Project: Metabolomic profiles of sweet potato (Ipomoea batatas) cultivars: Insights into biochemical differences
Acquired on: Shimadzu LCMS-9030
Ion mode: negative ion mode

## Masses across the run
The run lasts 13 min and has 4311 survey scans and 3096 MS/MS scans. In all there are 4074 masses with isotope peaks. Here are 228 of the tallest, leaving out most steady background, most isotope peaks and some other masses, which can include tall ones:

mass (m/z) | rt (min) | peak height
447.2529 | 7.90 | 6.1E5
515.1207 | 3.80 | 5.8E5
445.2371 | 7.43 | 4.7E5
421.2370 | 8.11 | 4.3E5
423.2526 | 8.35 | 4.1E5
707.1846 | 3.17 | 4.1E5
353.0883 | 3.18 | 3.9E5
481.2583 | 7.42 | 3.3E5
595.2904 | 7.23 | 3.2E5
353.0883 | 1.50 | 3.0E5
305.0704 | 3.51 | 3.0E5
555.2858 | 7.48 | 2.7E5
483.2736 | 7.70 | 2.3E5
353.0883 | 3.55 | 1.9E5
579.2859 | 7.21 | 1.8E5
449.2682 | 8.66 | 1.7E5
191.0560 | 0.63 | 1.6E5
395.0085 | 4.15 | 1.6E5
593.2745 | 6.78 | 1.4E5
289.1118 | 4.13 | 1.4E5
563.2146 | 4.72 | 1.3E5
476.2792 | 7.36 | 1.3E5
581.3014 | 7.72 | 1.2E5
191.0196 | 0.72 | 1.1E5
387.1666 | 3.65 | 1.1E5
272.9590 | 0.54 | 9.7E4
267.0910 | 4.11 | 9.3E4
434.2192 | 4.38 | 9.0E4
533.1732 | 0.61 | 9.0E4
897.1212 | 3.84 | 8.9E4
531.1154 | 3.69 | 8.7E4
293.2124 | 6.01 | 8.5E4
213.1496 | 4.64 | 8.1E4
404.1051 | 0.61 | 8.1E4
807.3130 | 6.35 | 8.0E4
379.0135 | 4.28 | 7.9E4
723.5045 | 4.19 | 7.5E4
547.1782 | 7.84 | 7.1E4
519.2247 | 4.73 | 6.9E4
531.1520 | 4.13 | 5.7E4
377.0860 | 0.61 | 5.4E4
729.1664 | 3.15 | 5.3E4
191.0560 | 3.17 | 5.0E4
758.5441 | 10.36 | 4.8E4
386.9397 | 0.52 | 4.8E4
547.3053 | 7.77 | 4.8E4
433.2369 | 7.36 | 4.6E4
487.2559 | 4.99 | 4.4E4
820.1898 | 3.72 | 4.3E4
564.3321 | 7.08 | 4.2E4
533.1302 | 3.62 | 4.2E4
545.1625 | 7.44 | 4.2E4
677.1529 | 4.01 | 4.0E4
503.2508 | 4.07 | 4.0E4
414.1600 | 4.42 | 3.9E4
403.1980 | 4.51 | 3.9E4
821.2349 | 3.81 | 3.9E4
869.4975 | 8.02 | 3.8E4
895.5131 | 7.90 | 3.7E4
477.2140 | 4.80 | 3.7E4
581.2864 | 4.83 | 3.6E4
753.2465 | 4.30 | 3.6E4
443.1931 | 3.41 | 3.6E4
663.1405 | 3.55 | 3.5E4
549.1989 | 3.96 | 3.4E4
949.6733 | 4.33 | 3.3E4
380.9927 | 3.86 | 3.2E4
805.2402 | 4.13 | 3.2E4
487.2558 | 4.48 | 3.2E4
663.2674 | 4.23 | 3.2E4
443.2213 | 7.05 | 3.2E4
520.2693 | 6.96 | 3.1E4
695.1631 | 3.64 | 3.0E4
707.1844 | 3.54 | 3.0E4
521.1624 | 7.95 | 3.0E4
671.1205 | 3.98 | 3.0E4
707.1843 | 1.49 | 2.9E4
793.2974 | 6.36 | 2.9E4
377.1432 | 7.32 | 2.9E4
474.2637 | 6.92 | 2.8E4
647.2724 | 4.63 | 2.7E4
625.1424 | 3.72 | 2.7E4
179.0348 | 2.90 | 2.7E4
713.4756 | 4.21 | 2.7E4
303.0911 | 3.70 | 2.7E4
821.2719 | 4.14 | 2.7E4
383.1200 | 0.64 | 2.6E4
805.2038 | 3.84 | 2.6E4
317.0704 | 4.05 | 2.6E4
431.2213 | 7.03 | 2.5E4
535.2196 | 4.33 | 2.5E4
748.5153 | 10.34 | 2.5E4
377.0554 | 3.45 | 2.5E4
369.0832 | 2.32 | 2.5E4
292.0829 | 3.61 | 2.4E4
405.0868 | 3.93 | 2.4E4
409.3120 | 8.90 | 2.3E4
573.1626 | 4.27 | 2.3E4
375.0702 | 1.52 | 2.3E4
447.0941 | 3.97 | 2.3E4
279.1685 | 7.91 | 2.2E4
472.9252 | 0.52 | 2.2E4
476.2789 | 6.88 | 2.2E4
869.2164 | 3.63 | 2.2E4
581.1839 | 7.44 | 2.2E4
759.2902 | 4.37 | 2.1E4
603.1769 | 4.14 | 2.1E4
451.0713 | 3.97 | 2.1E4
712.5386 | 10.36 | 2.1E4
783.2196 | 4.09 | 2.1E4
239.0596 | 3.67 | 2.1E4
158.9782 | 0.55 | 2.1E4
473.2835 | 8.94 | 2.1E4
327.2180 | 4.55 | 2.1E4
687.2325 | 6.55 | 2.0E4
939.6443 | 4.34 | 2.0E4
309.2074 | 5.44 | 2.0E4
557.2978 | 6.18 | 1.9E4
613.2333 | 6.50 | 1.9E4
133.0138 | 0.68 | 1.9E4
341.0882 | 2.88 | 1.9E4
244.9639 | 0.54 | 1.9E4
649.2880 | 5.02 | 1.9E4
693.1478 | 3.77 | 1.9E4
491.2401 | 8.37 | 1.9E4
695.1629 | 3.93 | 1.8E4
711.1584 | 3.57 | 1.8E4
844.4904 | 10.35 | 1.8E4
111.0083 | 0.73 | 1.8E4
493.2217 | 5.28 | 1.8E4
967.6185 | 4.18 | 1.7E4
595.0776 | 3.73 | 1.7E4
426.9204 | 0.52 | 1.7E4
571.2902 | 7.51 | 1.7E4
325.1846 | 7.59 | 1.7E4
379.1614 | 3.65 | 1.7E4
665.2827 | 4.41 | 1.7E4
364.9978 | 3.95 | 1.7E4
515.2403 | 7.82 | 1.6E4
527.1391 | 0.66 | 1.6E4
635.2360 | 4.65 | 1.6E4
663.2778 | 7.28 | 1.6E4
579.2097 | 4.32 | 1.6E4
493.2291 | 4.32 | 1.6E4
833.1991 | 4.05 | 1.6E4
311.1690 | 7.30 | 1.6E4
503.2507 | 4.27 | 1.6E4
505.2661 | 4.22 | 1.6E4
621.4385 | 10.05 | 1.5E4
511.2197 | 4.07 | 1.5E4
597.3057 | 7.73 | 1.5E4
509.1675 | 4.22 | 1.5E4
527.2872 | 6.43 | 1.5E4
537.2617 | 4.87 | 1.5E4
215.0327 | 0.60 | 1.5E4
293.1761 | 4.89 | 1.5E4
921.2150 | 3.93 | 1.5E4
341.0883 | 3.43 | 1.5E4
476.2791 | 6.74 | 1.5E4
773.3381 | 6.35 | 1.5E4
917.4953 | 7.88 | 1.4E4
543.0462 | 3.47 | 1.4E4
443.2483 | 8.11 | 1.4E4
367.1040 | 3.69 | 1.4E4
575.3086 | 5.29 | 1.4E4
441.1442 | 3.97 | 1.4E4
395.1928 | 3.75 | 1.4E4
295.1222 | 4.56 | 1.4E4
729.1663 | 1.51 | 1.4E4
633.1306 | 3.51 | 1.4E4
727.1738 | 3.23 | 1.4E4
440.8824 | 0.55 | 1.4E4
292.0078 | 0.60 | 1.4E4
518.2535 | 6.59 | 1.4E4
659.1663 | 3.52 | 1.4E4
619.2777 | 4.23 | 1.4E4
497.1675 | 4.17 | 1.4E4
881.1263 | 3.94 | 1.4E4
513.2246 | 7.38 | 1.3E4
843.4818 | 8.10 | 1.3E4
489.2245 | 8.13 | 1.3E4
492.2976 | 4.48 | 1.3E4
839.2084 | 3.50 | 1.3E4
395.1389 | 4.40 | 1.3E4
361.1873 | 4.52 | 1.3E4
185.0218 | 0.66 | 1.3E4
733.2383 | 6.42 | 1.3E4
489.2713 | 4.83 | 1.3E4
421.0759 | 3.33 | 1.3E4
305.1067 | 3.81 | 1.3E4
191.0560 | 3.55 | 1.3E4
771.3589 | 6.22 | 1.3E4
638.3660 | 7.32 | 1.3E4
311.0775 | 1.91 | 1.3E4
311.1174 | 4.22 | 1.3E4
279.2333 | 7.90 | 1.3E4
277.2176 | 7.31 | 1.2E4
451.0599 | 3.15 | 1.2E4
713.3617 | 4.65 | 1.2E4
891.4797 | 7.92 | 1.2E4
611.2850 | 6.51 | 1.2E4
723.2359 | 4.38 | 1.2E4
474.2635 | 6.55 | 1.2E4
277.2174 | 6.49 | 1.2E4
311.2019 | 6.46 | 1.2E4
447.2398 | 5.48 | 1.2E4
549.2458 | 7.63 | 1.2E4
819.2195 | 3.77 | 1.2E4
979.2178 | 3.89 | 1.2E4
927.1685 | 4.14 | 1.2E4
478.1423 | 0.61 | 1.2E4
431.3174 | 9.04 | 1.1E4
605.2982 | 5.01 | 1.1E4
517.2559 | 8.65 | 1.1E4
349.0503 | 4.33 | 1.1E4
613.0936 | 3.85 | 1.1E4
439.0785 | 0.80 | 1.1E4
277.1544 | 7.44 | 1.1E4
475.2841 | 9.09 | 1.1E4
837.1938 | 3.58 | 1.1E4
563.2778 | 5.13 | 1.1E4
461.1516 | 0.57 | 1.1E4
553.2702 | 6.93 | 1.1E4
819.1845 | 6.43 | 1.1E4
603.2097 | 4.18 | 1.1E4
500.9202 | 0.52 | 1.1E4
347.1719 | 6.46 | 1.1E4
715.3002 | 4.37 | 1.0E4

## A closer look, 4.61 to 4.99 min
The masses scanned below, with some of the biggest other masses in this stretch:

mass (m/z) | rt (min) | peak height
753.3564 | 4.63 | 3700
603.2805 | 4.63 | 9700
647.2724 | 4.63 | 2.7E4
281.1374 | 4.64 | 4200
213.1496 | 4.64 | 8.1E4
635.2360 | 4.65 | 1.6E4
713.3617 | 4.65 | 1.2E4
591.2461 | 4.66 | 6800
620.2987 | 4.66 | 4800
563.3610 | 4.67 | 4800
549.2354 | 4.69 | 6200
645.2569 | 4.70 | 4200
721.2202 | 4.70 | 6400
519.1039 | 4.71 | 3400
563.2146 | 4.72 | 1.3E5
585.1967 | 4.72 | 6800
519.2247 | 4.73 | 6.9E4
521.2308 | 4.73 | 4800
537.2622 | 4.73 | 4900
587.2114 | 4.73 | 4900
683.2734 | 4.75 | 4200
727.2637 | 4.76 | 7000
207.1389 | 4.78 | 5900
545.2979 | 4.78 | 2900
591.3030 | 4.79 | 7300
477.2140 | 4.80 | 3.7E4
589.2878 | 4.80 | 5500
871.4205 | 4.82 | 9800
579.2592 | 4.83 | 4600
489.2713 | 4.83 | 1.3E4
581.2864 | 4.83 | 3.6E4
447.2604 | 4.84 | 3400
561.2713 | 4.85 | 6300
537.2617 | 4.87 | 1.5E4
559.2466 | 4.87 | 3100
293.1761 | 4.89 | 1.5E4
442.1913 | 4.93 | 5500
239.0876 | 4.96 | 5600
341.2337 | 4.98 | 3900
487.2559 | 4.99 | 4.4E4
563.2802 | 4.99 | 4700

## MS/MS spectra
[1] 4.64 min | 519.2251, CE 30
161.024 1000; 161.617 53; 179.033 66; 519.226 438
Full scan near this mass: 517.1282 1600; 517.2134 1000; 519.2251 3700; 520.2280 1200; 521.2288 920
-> Ion formula probably C27H35O10-.
Peak formulas, by exact mass:
  m/z 519.226 precursor
  m/z 161.024 C9H5O3-

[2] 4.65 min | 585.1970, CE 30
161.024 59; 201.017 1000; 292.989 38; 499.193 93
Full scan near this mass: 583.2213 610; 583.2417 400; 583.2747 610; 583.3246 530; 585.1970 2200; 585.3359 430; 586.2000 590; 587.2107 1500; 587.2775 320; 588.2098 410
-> Ion C28H34NaO12-, likely [M+Na-2H]- of C28H36O12; structure open. This ion alone may not settle the call.
Peak formulas, by exact mass:
  m/z 499.193 C25H32NaO9-
  m/z 201.017 C9H6NaO4-
  m/z 161.024 C9H5O3-

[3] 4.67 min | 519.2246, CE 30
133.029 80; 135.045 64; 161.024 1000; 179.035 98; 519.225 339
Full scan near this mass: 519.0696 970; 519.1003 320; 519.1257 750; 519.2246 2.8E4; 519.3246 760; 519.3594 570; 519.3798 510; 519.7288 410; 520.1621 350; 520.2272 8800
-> Ion formula probably C27H35O10-.
Peak formulas, by exact mass:
  m/z 519.225 precursor
  m/z 179.035 C9H7O4-
  m/z 161.024 C9H5O3-
  m/z 135.045 C8H7O2-
  m/z 133.029 C8H5O2-

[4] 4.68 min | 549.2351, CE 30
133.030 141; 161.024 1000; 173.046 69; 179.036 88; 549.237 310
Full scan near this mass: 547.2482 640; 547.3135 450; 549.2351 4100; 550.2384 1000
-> Ion formula probably C28H37O11-. This scan alone may not settle the call.
Peak formulas, by exact mass:
  m/z 549.237 precursor
  m/z 179.036 C9H7O4-
  m/z 173.046 C7H9O5-
  m/z 161.024 C9H5O3-
  m/z 133.030 C8H5O2-

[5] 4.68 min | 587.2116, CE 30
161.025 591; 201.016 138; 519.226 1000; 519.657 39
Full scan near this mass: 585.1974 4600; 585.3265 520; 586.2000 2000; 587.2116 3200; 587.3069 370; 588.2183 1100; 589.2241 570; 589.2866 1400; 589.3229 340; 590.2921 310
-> Ion formula probably C28H36NaO12-. This ion alone may not settle the call.

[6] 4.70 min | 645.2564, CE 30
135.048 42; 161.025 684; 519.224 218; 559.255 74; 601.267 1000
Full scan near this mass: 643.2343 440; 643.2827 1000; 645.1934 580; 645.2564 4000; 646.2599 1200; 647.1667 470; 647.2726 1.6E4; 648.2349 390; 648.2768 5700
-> Ion formula probably C33H41O13-.
Peak formulas, by exact mass:
  m/z 601.267 C32H41O11-
  m/z 559.255 C30H39O10-
  m/z 519.224 C27H35O10-
  m/z 161.025 C9H5O3-

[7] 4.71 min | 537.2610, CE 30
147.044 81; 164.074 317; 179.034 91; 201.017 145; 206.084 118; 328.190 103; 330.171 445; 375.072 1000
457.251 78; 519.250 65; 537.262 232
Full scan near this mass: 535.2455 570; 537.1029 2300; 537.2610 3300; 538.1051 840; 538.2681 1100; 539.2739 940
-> Ion C30H37N2O7-, likely [M-H]- of C30H38N2O7; structure open. Much of the strong signal is not assigned to this ion.

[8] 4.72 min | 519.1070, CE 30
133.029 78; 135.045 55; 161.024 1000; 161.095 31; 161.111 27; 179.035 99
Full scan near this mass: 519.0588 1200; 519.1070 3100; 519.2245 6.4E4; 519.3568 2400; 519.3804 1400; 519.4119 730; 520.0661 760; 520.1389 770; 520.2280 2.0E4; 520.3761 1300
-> Candidate ion formulas, none certain: C14H23N4O17-, score 0.11. The spectrum may be mixed.

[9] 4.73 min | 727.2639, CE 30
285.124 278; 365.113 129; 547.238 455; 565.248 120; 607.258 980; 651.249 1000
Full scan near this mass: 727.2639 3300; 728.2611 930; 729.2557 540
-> Candidate ion formulas, none certain: C38H39N4O11-, score 0.11.

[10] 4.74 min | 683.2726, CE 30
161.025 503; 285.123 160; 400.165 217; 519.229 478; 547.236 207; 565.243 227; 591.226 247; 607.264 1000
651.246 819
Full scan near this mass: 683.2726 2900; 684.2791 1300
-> Neutral losses: CH4O to 651.246. Candidate ion formulas, none certain: C37H39N4O9-, score 0.09.

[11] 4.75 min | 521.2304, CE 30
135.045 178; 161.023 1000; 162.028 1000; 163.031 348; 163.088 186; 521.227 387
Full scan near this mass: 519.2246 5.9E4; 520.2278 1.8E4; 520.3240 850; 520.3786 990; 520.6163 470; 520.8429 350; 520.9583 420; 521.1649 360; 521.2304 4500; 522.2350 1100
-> Ion formula probably C27H35O10-. What was isolated is the M+2 isotope of that ion.

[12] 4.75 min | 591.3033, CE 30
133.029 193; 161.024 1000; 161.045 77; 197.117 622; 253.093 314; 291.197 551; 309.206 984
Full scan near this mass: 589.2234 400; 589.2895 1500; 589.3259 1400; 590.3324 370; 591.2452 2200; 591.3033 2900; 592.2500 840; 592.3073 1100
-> Ion formula probably C28H47O13-.
Peak formulas, by exact mass:
  m/z 309.206 C18H29O4-
  m/z 291.197 C18H27O3-
  m/z 253.093 C9H17O8-
  m/z 161.045 C6H9O5-
  m/z 161.024 C9H5O3-
  m/z 133.029 C8H5O2-

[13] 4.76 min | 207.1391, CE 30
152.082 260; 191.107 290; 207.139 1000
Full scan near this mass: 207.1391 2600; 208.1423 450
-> Ion formula probably C13H19O2-.
Peak formulas, by exact mass:
  m/z 207.139 precursor
  m/z 191.107 C12H15O2-
Candidates for C13H20O2 [M-H]-, with the chance of each:
  CC(C)=CCC1=C(O)CC(C)(C)CC1=O (in silico) (0.04)
  2,2,7,7-tetramethyl-3,4,6,8-tetrahydrochromen-5-one, CC1(C)CC(=O)C2=C(C1)OC(C)(C)CC2 (0.03)
  5,5-dimethyl-4-(3-methylbut-2-enyl)cyclohexane-1,3-dione, CC(C)=CCC1C(=O)CC(=O)CC1(C)C (0.03)
  not listed (0.90)

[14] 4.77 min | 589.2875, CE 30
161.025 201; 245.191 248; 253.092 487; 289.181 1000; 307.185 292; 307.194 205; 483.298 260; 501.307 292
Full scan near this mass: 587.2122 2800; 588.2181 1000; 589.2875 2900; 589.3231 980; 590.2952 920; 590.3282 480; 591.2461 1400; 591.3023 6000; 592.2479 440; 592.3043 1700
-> Ion formula probably C28H45O13-.
Peak formulas, by exact mass:
  m/z 501.307 C26H45O9-
  m/z 289.181 C18H25O3-
  m/z 253.092 C9H17O8-
  m/z 245.191 C17H25O-
  m/z 161.025 C9H5O3-

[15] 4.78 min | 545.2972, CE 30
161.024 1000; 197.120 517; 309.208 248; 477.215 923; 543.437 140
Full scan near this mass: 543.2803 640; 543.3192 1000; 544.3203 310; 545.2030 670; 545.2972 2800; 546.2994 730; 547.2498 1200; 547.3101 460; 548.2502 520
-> Ion formula probably C27H45O11-. This ion alone may not settle the call.

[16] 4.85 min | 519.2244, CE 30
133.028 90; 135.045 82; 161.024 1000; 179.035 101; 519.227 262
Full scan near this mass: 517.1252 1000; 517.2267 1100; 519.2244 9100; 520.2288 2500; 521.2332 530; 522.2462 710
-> Ion formula probably C27H35O10-.
Peak formulas, by exact mass:
  m/z 519.227 precursor
  m/z 179.035 C9H7O4-
  m/z 161.024 C9H5O3-
  m/z 135.045 C8H7O2-

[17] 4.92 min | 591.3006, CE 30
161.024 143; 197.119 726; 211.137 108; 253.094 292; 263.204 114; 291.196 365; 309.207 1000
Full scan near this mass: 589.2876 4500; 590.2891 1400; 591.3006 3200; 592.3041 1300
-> Ion formula probably C28H47O13-.
Peak formulas, by exact mass:
  m/z 309.207 C18H29O4-
  m/z 291.196 C18H27O3-
  m/z 197.119 C11H17O3-
  m/z 161.024 C9H5O3-

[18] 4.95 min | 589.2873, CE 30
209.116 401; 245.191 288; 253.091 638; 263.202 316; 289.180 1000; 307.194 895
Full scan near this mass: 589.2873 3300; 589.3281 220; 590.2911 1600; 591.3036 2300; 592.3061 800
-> Ion formula probably C28H45O13-.

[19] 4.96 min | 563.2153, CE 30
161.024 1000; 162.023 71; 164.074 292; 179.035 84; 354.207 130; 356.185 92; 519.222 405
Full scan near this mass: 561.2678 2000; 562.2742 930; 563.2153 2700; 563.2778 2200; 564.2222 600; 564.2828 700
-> This mass peaks at the same time as that of scan 2, and together they fit one molecule, C28H36O12, as [M+Na-2H]- there and [M-H]- here. That would make the ion C28H35O12-.
Peak formulas, by exact mass:
  m/z 519.222 C27H35O10-
  m/z 179.035 C9H7O4-
  m/z 161.024 C9H5O3-

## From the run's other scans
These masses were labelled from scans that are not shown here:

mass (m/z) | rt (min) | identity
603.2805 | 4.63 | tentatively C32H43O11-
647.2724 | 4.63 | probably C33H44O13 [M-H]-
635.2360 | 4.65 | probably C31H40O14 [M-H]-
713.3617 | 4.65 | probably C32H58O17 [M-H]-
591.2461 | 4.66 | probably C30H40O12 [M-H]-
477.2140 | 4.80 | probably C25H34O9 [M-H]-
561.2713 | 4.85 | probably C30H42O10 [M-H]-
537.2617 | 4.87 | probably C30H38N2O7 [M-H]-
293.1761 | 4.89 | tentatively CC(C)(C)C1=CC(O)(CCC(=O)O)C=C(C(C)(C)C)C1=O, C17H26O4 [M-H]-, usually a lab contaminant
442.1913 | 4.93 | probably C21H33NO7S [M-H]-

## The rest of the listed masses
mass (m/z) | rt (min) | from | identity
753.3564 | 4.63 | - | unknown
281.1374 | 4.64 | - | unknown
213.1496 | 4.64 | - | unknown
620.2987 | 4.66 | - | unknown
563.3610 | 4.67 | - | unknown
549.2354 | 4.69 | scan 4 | tentatively C28H37O11-
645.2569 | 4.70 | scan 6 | tentatively C33H41O13-
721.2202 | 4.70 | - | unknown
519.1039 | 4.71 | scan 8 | unknown
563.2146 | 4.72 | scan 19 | probably C28H36O12 [M-H]-
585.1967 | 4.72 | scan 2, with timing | probably [M+Na-2H]- of the molecule that gives 563.2146 (C28H36O12)
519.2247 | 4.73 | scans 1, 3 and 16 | tentatively C27H35O10-
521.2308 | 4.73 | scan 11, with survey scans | probably an isotope peak of 519.2247
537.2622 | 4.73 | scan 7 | probably C30H38N2O7 [M-H]- (the spectrum may be mixed)
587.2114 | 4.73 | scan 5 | tentatively C28H36NaO12-
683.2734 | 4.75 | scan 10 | unknown
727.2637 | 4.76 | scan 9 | unknown
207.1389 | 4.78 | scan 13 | tentatively C13H19O2-
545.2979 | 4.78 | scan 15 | tentatively C27H45O11-
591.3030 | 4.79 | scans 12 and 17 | tentatively C28H47O13-
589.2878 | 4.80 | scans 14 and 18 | tentatively C28H45O13-
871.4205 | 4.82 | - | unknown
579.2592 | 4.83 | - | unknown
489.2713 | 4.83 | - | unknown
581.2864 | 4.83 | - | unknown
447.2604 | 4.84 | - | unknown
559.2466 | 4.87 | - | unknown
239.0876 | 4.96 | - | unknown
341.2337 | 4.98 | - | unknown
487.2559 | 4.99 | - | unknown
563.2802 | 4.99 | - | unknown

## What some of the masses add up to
- At 4.72 min, 2 masses probably come from one molecule, C28H36O12: 563.2146 [M-H]- and 585.1967 [M+Na-2H]-.